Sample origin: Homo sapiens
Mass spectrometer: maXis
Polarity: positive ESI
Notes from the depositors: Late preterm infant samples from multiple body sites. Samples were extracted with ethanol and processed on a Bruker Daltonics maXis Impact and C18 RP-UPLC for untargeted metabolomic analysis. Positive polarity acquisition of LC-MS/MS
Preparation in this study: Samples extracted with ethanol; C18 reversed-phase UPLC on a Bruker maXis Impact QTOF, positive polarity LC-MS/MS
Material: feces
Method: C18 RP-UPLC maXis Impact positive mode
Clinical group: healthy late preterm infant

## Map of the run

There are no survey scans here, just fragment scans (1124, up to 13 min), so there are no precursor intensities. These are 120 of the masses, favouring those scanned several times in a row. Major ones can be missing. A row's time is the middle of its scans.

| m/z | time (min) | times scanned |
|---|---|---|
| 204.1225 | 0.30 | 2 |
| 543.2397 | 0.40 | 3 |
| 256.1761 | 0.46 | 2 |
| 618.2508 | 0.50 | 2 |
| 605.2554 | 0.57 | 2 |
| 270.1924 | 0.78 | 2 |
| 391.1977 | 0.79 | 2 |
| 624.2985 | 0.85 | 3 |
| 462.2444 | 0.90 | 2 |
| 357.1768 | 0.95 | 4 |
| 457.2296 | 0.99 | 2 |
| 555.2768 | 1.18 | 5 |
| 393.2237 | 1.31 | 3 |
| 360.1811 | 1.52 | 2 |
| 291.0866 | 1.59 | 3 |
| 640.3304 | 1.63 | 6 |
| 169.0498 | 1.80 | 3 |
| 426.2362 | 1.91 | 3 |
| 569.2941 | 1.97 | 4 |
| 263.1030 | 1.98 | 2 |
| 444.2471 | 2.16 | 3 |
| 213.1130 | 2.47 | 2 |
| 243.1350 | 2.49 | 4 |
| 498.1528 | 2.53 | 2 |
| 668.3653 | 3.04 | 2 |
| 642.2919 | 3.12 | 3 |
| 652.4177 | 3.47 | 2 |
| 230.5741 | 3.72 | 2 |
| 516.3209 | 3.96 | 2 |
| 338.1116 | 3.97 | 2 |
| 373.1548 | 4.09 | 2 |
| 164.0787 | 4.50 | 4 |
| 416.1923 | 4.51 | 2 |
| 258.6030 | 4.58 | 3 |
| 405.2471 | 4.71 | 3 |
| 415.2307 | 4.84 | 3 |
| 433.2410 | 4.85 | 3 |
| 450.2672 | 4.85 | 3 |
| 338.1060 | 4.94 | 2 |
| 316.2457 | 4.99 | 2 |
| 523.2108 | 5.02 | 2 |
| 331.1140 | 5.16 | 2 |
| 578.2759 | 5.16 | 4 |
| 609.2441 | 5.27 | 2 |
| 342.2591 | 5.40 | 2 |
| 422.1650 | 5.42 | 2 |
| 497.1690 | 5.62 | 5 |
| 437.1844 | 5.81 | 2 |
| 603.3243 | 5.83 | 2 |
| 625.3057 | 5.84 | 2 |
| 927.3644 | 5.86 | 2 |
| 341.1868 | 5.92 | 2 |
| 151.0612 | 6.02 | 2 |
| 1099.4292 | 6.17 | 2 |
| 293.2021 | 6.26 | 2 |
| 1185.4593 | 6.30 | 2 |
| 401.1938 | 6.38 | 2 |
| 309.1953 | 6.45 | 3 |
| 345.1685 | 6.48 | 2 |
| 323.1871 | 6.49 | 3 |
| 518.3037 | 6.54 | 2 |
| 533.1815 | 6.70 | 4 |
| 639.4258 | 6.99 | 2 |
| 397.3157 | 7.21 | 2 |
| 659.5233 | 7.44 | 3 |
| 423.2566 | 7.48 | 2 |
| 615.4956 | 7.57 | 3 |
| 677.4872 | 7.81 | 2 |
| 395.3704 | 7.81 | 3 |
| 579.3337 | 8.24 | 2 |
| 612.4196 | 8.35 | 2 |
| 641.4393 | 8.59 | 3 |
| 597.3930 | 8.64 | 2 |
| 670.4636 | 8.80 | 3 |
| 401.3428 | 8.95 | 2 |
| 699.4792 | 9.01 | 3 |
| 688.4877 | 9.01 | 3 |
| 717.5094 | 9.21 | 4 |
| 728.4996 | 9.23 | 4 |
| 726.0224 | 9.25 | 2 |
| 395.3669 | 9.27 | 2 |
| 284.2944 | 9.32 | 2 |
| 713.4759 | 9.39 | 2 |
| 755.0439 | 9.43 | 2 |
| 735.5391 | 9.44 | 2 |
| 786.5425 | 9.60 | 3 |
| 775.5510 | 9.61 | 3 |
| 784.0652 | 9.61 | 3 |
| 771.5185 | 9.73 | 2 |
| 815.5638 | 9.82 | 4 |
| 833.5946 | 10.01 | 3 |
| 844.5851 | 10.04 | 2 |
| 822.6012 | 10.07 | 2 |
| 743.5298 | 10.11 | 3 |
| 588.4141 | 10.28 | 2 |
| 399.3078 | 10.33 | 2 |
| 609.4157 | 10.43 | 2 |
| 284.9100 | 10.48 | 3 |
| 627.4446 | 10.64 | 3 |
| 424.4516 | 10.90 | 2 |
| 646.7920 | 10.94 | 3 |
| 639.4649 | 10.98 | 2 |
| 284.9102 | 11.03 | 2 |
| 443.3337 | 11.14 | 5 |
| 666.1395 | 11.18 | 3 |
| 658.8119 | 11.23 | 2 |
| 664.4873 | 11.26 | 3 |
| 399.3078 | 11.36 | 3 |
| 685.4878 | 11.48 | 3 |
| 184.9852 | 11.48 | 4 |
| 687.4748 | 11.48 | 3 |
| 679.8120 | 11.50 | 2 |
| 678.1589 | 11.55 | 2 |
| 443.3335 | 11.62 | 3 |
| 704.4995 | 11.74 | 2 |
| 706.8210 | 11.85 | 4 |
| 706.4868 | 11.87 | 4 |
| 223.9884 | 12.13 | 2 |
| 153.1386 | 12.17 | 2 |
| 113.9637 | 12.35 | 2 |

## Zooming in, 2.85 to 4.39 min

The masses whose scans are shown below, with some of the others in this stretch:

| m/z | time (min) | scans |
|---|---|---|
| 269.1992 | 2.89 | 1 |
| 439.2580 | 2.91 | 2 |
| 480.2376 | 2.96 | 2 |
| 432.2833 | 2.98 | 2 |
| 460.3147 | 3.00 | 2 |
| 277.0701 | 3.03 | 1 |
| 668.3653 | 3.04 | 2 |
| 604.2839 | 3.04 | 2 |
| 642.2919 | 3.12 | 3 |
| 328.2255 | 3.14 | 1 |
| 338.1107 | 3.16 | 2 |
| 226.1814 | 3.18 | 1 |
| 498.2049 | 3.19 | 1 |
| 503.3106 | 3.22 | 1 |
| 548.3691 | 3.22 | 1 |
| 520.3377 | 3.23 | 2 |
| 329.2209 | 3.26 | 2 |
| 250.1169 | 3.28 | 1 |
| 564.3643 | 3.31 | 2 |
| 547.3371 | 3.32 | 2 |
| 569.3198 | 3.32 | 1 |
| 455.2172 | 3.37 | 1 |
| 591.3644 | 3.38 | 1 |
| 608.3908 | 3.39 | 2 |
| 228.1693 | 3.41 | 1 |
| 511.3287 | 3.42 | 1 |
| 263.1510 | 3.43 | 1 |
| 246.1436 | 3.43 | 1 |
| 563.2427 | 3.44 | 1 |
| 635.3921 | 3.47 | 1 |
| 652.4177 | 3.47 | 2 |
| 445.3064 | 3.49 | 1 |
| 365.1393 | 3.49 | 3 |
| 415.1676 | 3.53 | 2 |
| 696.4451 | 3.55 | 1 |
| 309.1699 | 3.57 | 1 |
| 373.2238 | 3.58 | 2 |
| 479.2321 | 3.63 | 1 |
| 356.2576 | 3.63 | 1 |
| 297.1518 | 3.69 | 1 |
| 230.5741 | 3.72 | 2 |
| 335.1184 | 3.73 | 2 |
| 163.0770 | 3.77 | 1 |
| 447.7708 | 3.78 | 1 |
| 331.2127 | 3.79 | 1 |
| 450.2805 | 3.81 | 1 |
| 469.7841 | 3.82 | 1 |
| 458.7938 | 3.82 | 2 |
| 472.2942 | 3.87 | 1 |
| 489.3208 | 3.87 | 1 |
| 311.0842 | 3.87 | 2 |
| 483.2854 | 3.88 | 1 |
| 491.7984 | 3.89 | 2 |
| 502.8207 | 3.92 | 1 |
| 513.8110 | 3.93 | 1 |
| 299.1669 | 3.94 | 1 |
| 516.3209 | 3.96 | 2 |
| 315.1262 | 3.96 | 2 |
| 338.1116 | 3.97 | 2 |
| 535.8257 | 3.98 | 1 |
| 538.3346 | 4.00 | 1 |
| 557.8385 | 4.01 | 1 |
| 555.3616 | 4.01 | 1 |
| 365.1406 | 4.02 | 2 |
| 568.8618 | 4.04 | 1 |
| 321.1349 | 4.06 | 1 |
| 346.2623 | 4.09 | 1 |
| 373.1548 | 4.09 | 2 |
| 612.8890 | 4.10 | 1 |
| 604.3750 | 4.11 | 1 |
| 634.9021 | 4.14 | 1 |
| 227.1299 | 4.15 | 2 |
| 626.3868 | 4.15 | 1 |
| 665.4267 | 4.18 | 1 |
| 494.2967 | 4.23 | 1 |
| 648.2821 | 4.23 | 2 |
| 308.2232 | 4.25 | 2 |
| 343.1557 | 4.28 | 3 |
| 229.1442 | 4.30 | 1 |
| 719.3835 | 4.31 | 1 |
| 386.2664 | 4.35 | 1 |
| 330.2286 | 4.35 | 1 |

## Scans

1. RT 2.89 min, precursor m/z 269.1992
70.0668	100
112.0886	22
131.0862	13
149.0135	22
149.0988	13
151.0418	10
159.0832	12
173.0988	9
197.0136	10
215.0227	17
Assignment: Ion formula probably C13H25N4O2+. A better scan would help confirm this. Confidence 0.65.
Peaks: 70.0668 C4H8N+; 131.0862 C10H11+

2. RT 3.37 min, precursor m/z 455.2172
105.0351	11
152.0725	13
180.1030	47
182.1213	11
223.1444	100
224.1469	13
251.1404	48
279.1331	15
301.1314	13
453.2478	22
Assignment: Ion formula probably C20H36N2NaO6S+. This ion alone may not settle the call. Confidence 0.62.
Peaks: 105.0351 C7H5O+; 180.1030 C10H14NO2+

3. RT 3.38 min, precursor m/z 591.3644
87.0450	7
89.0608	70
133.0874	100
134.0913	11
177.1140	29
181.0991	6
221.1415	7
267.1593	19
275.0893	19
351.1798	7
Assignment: Tentative: HO-PEG13-OH (C26H54O14, [M+H]+), OCCOCCOCCOCCOCCOCCOCCOCCOCCOCCOCCOCCOCCO, or a close isomer.
Peaks: 87.0450 C4H7O2+; 89.0608 C4H9O2+; 133.0874 C6H13O3+; 177.1140 C8H17O4+; 221.1415 C10H21O5+

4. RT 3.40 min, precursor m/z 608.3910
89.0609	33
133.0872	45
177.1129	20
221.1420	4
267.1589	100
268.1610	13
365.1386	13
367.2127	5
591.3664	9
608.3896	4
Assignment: Comes out with scan 3, and together they fit one molecule, C26H54O14, as [M+H]+ there and [M+NH4]+ here. [M+NH4]+ of C26H54O14; best candidate, uncertain: HO-PEG13-OH, OCCOCCOCCOCCOCCOCCOCCOCCOCCOCCOCCOCCOCCO. Confidence 0.61. Class: Organooxygen compounds.
Peaks: 89.0609 C4H9O2+; 133.0872 C6H13O3+; 177.1129 C8H17O4+; 267.1589 C15H23O4+; 591.3664 C26H55O14+; 608.3896 precursor
Chance of each structure for C26H54O14 [M+NH4]+: 61% HO-PEG13-OH, OCCOCCOCCOCCOCCOCCOCCOCCOCCOCCOCCOCCOCCO; 39% other

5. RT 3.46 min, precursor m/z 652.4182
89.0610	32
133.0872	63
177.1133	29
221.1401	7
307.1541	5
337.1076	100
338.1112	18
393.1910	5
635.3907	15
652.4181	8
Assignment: Ion formula probably C28H62NO15+. A better scan would help confirm this. Confidence 0.78.
Peaks: 89.0610 C4H9O2+; 133.0872 C6H13O3+; 177.1133 C8H17O4+; 221.1401 C10H21O5+; 307.1541 C17H23O5+; 635.3907 C28H59O15+; 652.4181 precursor

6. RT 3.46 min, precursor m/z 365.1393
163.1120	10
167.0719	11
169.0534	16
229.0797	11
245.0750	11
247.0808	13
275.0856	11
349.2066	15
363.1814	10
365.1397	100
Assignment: Ion formula probably C20H22NaO5+. A better scan would help confirm this.

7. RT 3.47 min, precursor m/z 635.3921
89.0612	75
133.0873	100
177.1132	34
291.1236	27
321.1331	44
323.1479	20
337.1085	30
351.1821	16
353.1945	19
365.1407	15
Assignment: [M+H]+ of C28H58O15, probably HO-PEG14-OH, OCCOCCOCCOCCOCCOCCOCCOCCOCCOCCOCCOCCOCCOCCO. Confidence 0.78.
Peaks: 89.0612 C4H9O2+ (*CCOCCO); 133.0873 C6H13O3+ (*CCOCCOCCO); 177.1132 C8H17O4+ (*CCOCCOCCOCCO); 291.1236 C16H19O5+; 321.1331 C17H21O6+; 323.1479 C17H23O6+
Chance of each structure for C28H58O15 [M+H]+: 78% HO-PEG14-OH, OCCOCCOCCOCCOCCOCCOCCOCCOCCOCCOCCOCCOCCOCCO; 22% other

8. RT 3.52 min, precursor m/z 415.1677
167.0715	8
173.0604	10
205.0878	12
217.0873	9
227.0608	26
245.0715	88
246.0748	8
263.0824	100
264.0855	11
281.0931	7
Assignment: Reads as metal adduct ion. Confidence 0.81.

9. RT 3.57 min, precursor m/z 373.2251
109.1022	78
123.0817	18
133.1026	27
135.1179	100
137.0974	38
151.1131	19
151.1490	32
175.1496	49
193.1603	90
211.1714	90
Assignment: C19H33O7+; most likely C19H32O7 as [M+H]+. No structure assigned. Confidence 0.97.
Peaks: 109.1022 C8H13+; 123.0817 C8H11O+; 133.1026 C10H13+; 135.1179 C10H15+; 137.0974 C9H13O+; 151.1131 C10H15O+; 151.1490 C11H19+; 175.1496 C13H19+; 193.1603 C13H21O+; 211.1714 C13H23O2+
Chance of each structure for C19H32O7 [M+H]+: 12% CC1=CC(=O)CC(C)(C)C1CCC(C)OC1OC(CO)C(O)C(O)C1O; 88% other

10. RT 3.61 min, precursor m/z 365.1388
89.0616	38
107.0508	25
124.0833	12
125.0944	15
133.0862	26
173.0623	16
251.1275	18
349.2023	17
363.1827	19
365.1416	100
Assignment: [M+Na]+ of C20H22O5; best candidate, uncertain: Di(propylene glycol) dibenzoate, CC(COCC(C)OC(=O)c1ccccc1)OC(=O)c1ccccc1. A better scan would help confirm this. Confidence 0.61.
Peaks: 107.0508 C7H7O+; 125.0944 C6H14NaO+
Chance of each structure for C20H22O5 [M+Na]+: 61% Di(propylene glycol) dibenzoate, CC(COCC(C)OC(=O)c1ccccc1)OC(=O)c1ccccc1; 7% 2-(2-benzoyloxypropoxy)propyl benzoate, CC(COC(=O)c1ccccc1)OCC(C)OC(=O)c1ccccc1; 32% other

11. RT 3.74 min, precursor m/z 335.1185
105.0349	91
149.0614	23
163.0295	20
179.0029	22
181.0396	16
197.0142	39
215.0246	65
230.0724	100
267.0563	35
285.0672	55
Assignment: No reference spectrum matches. Candidate ion formulas, none certain: C15H19N4O3S+ 0.43. Neutral losses: C5H8 to 267.0563.

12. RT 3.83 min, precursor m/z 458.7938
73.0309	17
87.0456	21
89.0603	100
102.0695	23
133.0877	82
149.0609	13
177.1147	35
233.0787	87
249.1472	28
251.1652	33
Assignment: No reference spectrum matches. Formula: undetermined. Fragments with one fitting formula: 89.0603 C4H9O2+, 87.0456 C4H7O2+. Possible markers: 89.0603 (polyethylene glycol unit).

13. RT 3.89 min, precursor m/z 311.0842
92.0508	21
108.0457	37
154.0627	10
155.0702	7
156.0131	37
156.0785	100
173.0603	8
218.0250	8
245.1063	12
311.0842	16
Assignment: [M+H]+ of C12H14N4O4S; best candidate, uncertain: Sulfadimethoxine, COc1cc(NS(=O)(=O)c2ccc(N)cc2)nc(OC)n1. A better scan would help confirm this. Confidence 0.64.
Peaks: 92.0508 C6H6N+; 108.0457 C6H6NO+; 154.0627 C6H8N3O2+; 155.0702 C8H11O3+; 156.0131 C6H6NO2S+; 218.0250 C6H8N3O4S+; 245.1063 C12H13N4O2+; 311.0842 precursor
Chance of each structure for C12H14N4O4S [M+H]+: 64% Sulfadimethoxine, COc1cc(NS(=O)(=O)c2ccc(N)cc2)nc(OC)n1; 7% sulphamoprine, COc1cc(OC)nc(NS(=O)(=O)c2ccc(N)cc2)n1; 4% Sulfadoxine, COc1ncnc(NS(=O)(=O)c2ccc(N)cc2)c1OC; 25% other

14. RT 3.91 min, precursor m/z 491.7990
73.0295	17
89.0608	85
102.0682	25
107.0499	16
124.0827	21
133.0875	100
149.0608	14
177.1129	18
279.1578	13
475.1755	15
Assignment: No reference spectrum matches. Formula: undetermined. Fragments with one fitting formula: 89.0608 C4H9O2+, 73.0295 C3H5O2+. Possible markers: 89.0608 (polyethylene glycol unit).

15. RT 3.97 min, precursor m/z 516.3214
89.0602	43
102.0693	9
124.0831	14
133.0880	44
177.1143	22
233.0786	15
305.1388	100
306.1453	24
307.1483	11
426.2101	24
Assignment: Ion formula probably C26H46NO9+. A better scan would help confirm this. Much of the strong signal is not assigned to this ion.

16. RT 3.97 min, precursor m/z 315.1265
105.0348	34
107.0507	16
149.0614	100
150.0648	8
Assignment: [M+H]+ of C18H18O5; probably Diethylene glycol dibenzoate, O=C(OCCOCCOC(=O)c1ccccc1)c1ccccc1 or a near isomer. Confidence 0.89.
Peaks: 105.0348 C7H5O+; 107.0507 C7H7O+; 149.0614 C9H9O2+
Chance of each structure for C18H18O5 [M+H]+: 48% Diethylene glycol dibenzoate, O=C(OCCOCCOC(=O)c1ccccc1)c1ccccc1; 52% other

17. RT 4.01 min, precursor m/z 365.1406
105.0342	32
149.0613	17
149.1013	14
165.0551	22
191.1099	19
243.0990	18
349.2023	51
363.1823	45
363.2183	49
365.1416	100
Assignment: Ion formula probably C20H22NaO5+. A better scan would help confirm this.

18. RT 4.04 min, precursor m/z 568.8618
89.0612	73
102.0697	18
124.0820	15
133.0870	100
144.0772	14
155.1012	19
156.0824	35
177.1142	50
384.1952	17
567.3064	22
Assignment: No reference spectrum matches. Formula: undetermined. Fragments with one fitting formula: 89.0612 C4H9O2+. Possible markers: 89.0612 (polyethylene glycol unit).

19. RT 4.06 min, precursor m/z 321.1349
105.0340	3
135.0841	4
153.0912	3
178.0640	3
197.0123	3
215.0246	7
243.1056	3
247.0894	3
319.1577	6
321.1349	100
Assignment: Ion formula probably C17H21O6+. A better scan would help confirm this.

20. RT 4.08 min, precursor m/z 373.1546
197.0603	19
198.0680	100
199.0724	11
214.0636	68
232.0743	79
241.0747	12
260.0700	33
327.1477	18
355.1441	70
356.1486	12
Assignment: Composition C18H21N4O5+; not identified further. A better scan would help confirm this. Confidence 0.92.
Peaks: 197.0603 C13H9O2+; 198.0680 C11H8N3O+; 327.1477 C17H19N4O3+; 355.1441 C18H19N4O4+

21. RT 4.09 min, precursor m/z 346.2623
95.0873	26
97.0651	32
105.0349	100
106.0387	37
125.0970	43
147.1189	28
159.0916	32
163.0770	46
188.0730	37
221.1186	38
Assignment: Ion formula probably C18H36NO5+. A better scan would help confirm this. Confidence 0.74.
Peaks: 95.0873 C7H11+; 97.0651 C6H9O+; 105.0349 C7H5O+; 125.0970 C8H13O+; 147.1189 C11H15+; 163.0770 C10H11O2+

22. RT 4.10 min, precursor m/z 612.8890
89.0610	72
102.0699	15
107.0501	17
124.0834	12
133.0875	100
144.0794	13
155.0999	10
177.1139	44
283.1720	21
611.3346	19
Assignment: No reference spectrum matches. Formula: undetermined. Fragments with one fitting formula: 89.0610 C4H9O2+. Possible markers: 89.0610 (polyethylene glycol unit).

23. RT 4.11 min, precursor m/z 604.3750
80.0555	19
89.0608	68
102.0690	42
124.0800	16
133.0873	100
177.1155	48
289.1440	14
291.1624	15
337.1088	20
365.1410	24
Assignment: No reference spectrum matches. Formula: undetermined. Fragments with one fitting formula: 89.0608 C4H9O2+. Possible markers: 89.0608 (polyethylene glycol unit).

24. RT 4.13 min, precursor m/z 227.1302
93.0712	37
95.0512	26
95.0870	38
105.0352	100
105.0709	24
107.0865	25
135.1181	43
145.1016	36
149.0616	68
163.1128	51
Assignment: C12H19O4+; most likely C12H18O4 as [M+H]+. No structure assigned. A better scan would help confirm this. Confidence 0.88.
Peaks: 93.0712 C7H9+; 95.0512 C6H7O+; 95.0870 C7H11+; 105.0352 C7H5O+; 105.0709 C8H9+; 107.0865 C8H11+; 135.1181 C10H15+; 145.1016 C11H13+; 149.0616 C9H9O2+; 163.1128 C11H15O+

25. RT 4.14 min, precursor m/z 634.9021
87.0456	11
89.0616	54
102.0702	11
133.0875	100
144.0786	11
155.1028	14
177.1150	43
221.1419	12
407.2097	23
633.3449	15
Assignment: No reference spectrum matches. Formula: undetermined. Fragments with one fitting formula: 89.0616 C4H9O2+, 87.0456 C4H7O2+. Possible markers: 89.0616 (polyethylene glycol unit).

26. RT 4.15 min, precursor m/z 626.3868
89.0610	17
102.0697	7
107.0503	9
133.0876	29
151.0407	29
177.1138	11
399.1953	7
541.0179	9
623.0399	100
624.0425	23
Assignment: Ion formula probably C33H56NO10+. The call may need more than this one scan. Much of the strong signal is not assigned to this ion.

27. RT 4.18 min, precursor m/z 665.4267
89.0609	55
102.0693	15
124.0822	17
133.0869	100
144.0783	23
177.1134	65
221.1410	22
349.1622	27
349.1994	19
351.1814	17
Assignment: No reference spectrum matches. Formula: undetermined. Fragments with one fitting formula: 89.0609 C4H9O2+. Possible markers: 89.0609 (polyethylene glycol unit).

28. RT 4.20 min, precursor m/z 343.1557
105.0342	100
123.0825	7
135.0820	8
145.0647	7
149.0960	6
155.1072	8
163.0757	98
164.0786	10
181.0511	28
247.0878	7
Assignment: Tentatively Di(propylene glycol) dibenzoate, CC(COCC(C)OC(=O)c1ccccc1)OC(=O)c1ccccc1 or a related isomer (C20H22O5, [M+H]+). Confidence 0.58.
Peaks: 105.0342 C7H5O+; 123.0825 C8H11O+; 135.0820 C9H11O+; 145.0647 C10H9O+; 149.0960 C10H13O+; 155.1072 C9H15O2+; 163.0757 C10H11O2+; 181.0511 C9H9O4+
Chance of each structure for C20H22O5 [M+H]+: 43% Di(propylene glycol) dibenzoate, CC(COCC(C)OC(=O)c1ccccc1)OC(=O)c1ccccc1; 6% 2-(2-benzoyloxypropoxy)propyl benzoate, CC(COC(=O)c1ccccc1)OCC(C)OC(=O)c1ccccc1; 3% 3-(2-benzoyloxypropoxy)propyl benzoate, CC(COCCCOC(=O)c1ccccc1)OC(=O)c1ccccc1; 48% other

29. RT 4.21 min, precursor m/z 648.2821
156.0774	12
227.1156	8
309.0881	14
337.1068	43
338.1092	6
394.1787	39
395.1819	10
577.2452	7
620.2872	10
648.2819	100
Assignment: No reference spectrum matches. Candidate ion formulas, none certain: C36H42NO10+ 0.52. The first would be C36H41NO10 as [M+H]+. Under C36H42NO10+: peaks explained: 620.2872 C35H42NO9+, 577.2452 C33H37O9+, 337.1068 C20H17O5+. Neutral losses: CO to 620.2872.

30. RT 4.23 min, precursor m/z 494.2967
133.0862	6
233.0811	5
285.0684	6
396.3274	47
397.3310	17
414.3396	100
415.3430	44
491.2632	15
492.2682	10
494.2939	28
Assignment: C27H44NO5S+; most likely C27H43NO5S as [M+H]+. No structure assigned. Confidence 0.77.
Peaks: 233.0811 C13H13O4+; 396.3274 C27H42NO+; 414.3396 C27H44NO2+; 494.2939 precursor

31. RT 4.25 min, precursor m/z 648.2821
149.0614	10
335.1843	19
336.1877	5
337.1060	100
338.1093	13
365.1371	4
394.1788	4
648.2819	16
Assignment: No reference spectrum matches. Candidate ion formulas, none certain: C36H42NO10+ 0.15.

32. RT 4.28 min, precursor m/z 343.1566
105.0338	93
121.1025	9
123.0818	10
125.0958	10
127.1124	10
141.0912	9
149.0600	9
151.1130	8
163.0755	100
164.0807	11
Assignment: [M+H]+ of C20H22O5; probably Di(propylene glycol) dibenzoate, CC(COCC(C)OC(=O)c1ccccc1)OC(=O)c1ccccc1 or a near isomer. Confidence 0.75.
Peaks: 105.0338 C7H5O+; 121.1025 C9H13+; 123.0818 C8H11O+; 125.0958 C8H13O+; 127.1124 C8H15O+; 141.0912 C8H13O2+; 149.0600 C9H9O2+; 151.1130 C10H15O+; 163.0755 C10H11O2+
Chance of each structure for C20H22O5 [M+H]+: 43% Di(propylene glycol) dibenzoate, CC(COCC(C)OC(=O)c1ccccc1)OC(=O)c1ccccc1; 18% 2-(2-benzoyloxypropoxy)propyl benzoate, CC(COC(=O)c1ccccc1)OCC(C)OC(=O)c1ccccc1; 9% 3-(3-benzoyloxypropoxy)propyl benzoate, O=C(OCCCOCCCOC(=O)c1ccccc1)c1ccccc1; 3% 3-(2-benzoyloxypropoxy)propyl benzoate, CC(COCCCOC(=O)c1ccccc1)OC(=O)c1ccccc1; 27% other

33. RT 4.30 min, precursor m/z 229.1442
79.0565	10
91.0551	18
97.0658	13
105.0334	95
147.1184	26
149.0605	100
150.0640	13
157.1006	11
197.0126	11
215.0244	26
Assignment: C12H21O4+; most likely C12H20O4 as [M+H]+. No structure assigned. Confidence 0.87.
Peaks: 91.0551 C7H7+; 97.0658 C6H9O+; 105.0334 C7H5O+; 147.1184 C11H15+; 149.0605 C9H9O2+; 157.1006 C12H13+

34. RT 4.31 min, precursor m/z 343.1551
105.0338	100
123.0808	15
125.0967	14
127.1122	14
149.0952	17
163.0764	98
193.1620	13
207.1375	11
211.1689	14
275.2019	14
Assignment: Tentatively Di(propylene glycol) dibenzoate, CC(COCC(C)OC(=O)c1ccccc1)OC(=O)c1ccccc1 or a related isomer (C20H22O5, [M+H]+). Confidence 0.68.
Peaks: 105.0338 C7H5O+; 123.0808 C8H11O+; 125.0967 C8H13O+; 127.1122 C8H15O+; 149.0952 C10H13O+; 163.0764 C10H11O2+; 207.1375 C13H19O2+
Chance of each structure for C20H22O5 [M+H]+: 35% Di(propylene glycol) dibenzoate, CC(COCC(C)OC(=O)c1ccccc1)OC(=O)c1ccccc1; 18% 3-(3-benzoyloxypropoxy)propyl benzoate, O=C(OCCCOCCCOC(=O)c1ccccc1)c1ccccc1; 13% 2-(2-benzoyloxypropoxy)propyl benzoate, CC(COC(=O)c1ccccc1)OCC(C)OC(=O)c1ccccc1; 6% 2-(1-benzoyloxypropan-2-yloxy)propyl benzoate, CC(COC(=O)c1ccccc1)OC(C)COC(=O)c1ccccc1; 28% other

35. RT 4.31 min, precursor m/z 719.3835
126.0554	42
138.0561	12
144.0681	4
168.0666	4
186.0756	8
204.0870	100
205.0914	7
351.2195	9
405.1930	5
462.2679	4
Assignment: Ion formula probably C34H59N2O12S+. Confidence 0.50.
Peaks: 126.0554 C6H8NO2+; 138.0561 C7H8NO2+; 186.0756 C8H12NO4+

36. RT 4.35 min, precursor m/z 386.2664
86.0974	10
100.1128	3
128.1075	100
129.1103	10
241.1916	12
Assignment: C19H36N3O5+; most likely C19H35N3O5 as [M+H]+. No structure assigned. Confidence 0.72.
Peaks: 86.0974 C5H12N+; 128.1075 C7H14NO+; 241.1916 C13H25N2O2+

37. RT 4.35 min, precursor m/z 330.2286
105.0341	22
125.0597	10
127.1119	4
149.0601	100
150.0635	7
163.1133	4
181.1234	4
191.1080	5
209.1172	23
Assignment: C17H32NO5+; most likely C17H28O5 as [M+NH4]+. No structure assigned. A better scan would help confirm this. Confidence 0.76.
Peaks: 105.0341 C7H5O+; 125.0597 C7H9O2+; 149.0601 C9H9O2+; 181.1234 C11H17O2+

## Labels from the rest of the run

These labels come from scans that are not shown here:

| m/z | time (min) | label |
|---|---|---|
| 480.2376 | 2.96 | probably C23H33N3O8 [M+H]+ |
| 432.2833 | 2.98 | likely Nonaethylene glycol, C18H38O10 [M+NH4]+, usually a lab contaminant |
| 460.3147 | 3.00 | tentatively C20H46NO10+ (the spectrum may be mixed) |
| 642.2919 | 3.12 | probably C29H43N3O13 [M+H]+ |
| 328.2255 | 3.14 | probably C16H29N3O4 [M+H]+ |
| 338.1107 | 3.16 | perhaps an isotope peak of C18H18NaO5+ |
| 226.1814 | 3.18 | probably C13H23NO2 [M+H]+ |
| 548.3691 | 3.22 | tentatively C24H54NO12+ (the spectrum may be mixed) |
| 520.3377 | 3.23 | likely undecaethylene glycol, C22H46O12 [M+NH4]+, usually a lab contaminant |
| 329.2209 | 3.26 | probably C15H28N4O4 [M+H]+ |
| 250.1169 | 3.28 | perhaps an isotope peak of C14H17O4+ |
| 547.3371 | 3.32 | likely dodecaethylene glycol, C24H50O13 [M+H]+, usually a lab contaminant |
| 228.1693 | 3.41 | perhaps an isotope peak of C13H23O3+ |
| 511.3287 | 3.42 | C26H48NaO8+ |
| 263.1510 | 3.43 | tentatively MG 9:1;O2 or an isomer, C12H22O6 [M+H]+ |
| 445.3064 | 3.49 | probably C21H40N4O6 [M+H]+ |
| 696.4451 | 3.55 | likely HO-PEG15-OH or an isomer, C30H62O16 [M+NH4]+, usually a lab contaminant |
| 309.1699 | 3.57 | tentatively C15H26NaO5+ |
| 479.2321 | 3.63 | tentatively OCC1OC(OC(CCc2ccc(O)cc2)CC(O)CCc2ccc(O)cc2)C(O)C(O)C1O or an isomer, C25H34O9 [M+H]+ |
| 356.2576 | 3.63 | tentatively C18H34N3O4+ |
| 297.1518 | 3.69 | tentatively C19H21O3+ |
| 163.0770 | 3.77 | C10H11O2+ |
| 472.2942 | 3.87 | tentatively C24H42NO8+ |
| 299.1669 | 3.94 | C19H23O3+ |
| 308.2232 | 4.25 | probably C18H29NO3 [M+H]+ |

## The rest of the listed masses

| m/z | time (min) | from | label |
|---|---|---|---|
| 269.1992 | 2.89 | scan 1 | tentatively C13H25N4O2+ |
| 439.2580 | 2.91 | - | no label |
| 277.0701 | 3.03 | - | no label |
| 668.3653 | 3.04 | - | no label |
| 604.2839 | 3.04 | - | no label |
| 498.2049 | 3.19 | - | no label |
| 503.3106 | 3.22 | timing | probably [M+H]+ of the molecule that gives 520.3377 (likely undecaethylene glycol), usually a lab contaminant |
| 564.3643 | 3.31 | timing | probably [M+NH4]+ of the molecule that gives 547.3371 (likely dodecaethylene glycol), usually a lab contaminant |
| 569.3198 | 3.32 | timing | probably [M+Na]+ of the molecule that gives 547.3371 (likely dodecaethylene glycol), usually a lab contaminant |
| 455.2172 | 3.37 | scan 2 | tentatively C20H36N2NaO6S+ |
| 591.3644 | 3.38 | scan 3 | tentatively HO-PEG13-OH or an isomer, C26H54O14 [M+H]+, usually a lab contaminant |
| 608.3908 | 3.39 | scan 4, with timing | probably [M+NH4]+ of the molecule that gives 591.3644 (tentatively HO-PEG13-OH or an isomer), usually a lab contaminant |
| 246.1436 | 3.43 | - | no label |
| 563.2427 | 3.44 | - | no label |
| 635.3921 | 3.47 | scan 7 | likely HO-PEG14-OH, C28H58O15 [M+H]+, usually a lab contaminant |
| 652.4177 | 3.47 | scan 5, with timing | probably [M+NH4]+ of the molecule that gives 635.3921 (likely HO-PEG14-OH), usually a lab contaminant |
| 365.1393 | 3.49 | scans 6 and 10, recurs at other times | tentatively Di(propylene glycol) dibenzoate, C20H22O5 [M+Na]+, usually a lab contaminant (perhaps background, or a peak's tail) |
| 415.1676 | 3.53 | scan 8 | probably a metal adduct ion |
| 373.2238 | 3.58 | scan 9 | probably C19H32O7 [M+H]+ |
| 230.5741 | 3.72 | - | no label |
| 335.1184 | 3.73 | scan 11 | no label |
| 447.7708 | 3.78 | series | likely an ethoxylated polymer, one of a series 44.026 Da apart in neutral mass |
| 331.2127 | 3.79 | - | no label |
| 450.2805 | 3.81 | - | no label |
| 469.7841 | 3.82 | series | likely an ethoxylated polymer, one of a series 44.026 Da apart in neutral mass |
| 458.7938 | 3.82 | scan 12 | no label |
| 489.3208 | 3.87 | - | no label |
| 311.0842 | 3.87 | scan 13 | tentatively Sulfadimethoxine, C12H14N4O4S [M+H]+, often an added standard |
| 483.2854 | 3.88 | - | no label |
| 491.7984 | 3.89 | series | likely an ethoxylated polymer, one of a series 44.026 Da apart in neutral mass |
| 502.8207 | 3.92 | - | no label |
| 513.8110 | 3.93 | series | likely an ethoxylated polymer, one of a series 44.026 Da apart in neutral mass |
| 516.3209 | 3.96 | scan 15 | tentatively C26H46NO9+ (the spectrum may be mixed) |
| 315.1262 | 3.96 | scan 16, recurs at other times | likely Diethylene glycol dibenzoate or an isomer, C18H18O5 [M+H]+, usually a lab contaminant (perhaps background, or a peak's tail) |
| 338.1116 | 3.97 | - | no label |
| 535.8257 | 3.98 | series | likely an ethoxylated polymer, one of a series 44.026 Da apart in neutral mass |
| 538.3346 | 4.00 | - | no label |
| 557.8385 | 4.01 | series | likely an ethoxylated polymer, one of a series 44.026 Da apart in neutral mass |
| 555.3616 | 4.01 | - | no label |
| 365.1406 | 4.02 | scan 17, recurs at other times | tentatively C20H22NaO5+ (perhaps background, or a peak's tail) |
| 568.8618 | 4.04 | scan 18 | no label |
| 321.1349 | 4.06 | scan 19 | tentatively C17H21O6+ |
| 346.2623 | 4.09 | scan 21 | tentatively C18H36NO5+ |
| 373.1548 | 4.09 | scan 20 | probably C18H21N4O5+ |
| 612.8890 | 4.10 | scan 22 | no label |
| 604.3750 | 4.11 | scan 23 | no label |
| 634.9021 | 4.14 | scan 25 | no label |
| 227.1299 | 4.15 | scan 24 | probably C12H18O4 [M+H]+ |
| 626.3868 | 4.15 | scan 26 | tentatively C33H56NO10+ (the spectrum may be mixed) |
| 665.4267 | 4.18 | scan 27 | no label |
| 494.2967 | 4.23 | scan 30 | probably C27H43NO5S [M+H]+ |
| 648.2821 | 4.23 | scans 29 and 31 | no label |
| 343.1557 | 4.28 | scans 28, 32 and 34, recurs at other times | likely Di(propylene glycol) dibenzoate or an isomer, C20H22O5 [M+H]+, usually a lab contaminant (perhaps background, or a peak's tail) |
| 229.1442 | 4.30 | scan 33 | probably C12H20O4 [M+H]+ |
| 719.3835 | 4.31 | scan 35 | tentatively C34H59N2O12S+ |
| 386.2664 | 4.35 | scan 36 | probably C19H35N3O5 [M+H]+ |
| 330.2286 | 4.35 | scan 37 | probably C17H28O5 [M+NH4]+ |

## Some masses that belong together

- At 3.23 min, 2 masses probably come from one molecule, likely undecaethylene glycol (C22H46O12), usually a lab contaminant: 520.3377 [M+NH4]+ and 503.3106 [M+H]+.
- At 3.32 min, 3 masses probably come from one molecule, likely dodecaethylene glycol (C24H50O13), usually a lab contaminant: 547.3371 [M+H]+, 569.3198 [M+Na]+ and 564.3643 [M+NH4]+.
- At 3.38 min, 2 masses probably come from one molecule, tentatively HO-PEG13-OH or an isomer (C26H54O14), usually a lab contaminant: 591.3644 [M+H]+ and 608.3908 [M+NH4]+.
- At 3.47 min, 2 masses probably come from one molecule, likely HO-PEG14-OH (C28H58O15), usually a lab contaminant: 635.3921 [M+H]+ and 652.4177 [M+NH4]+.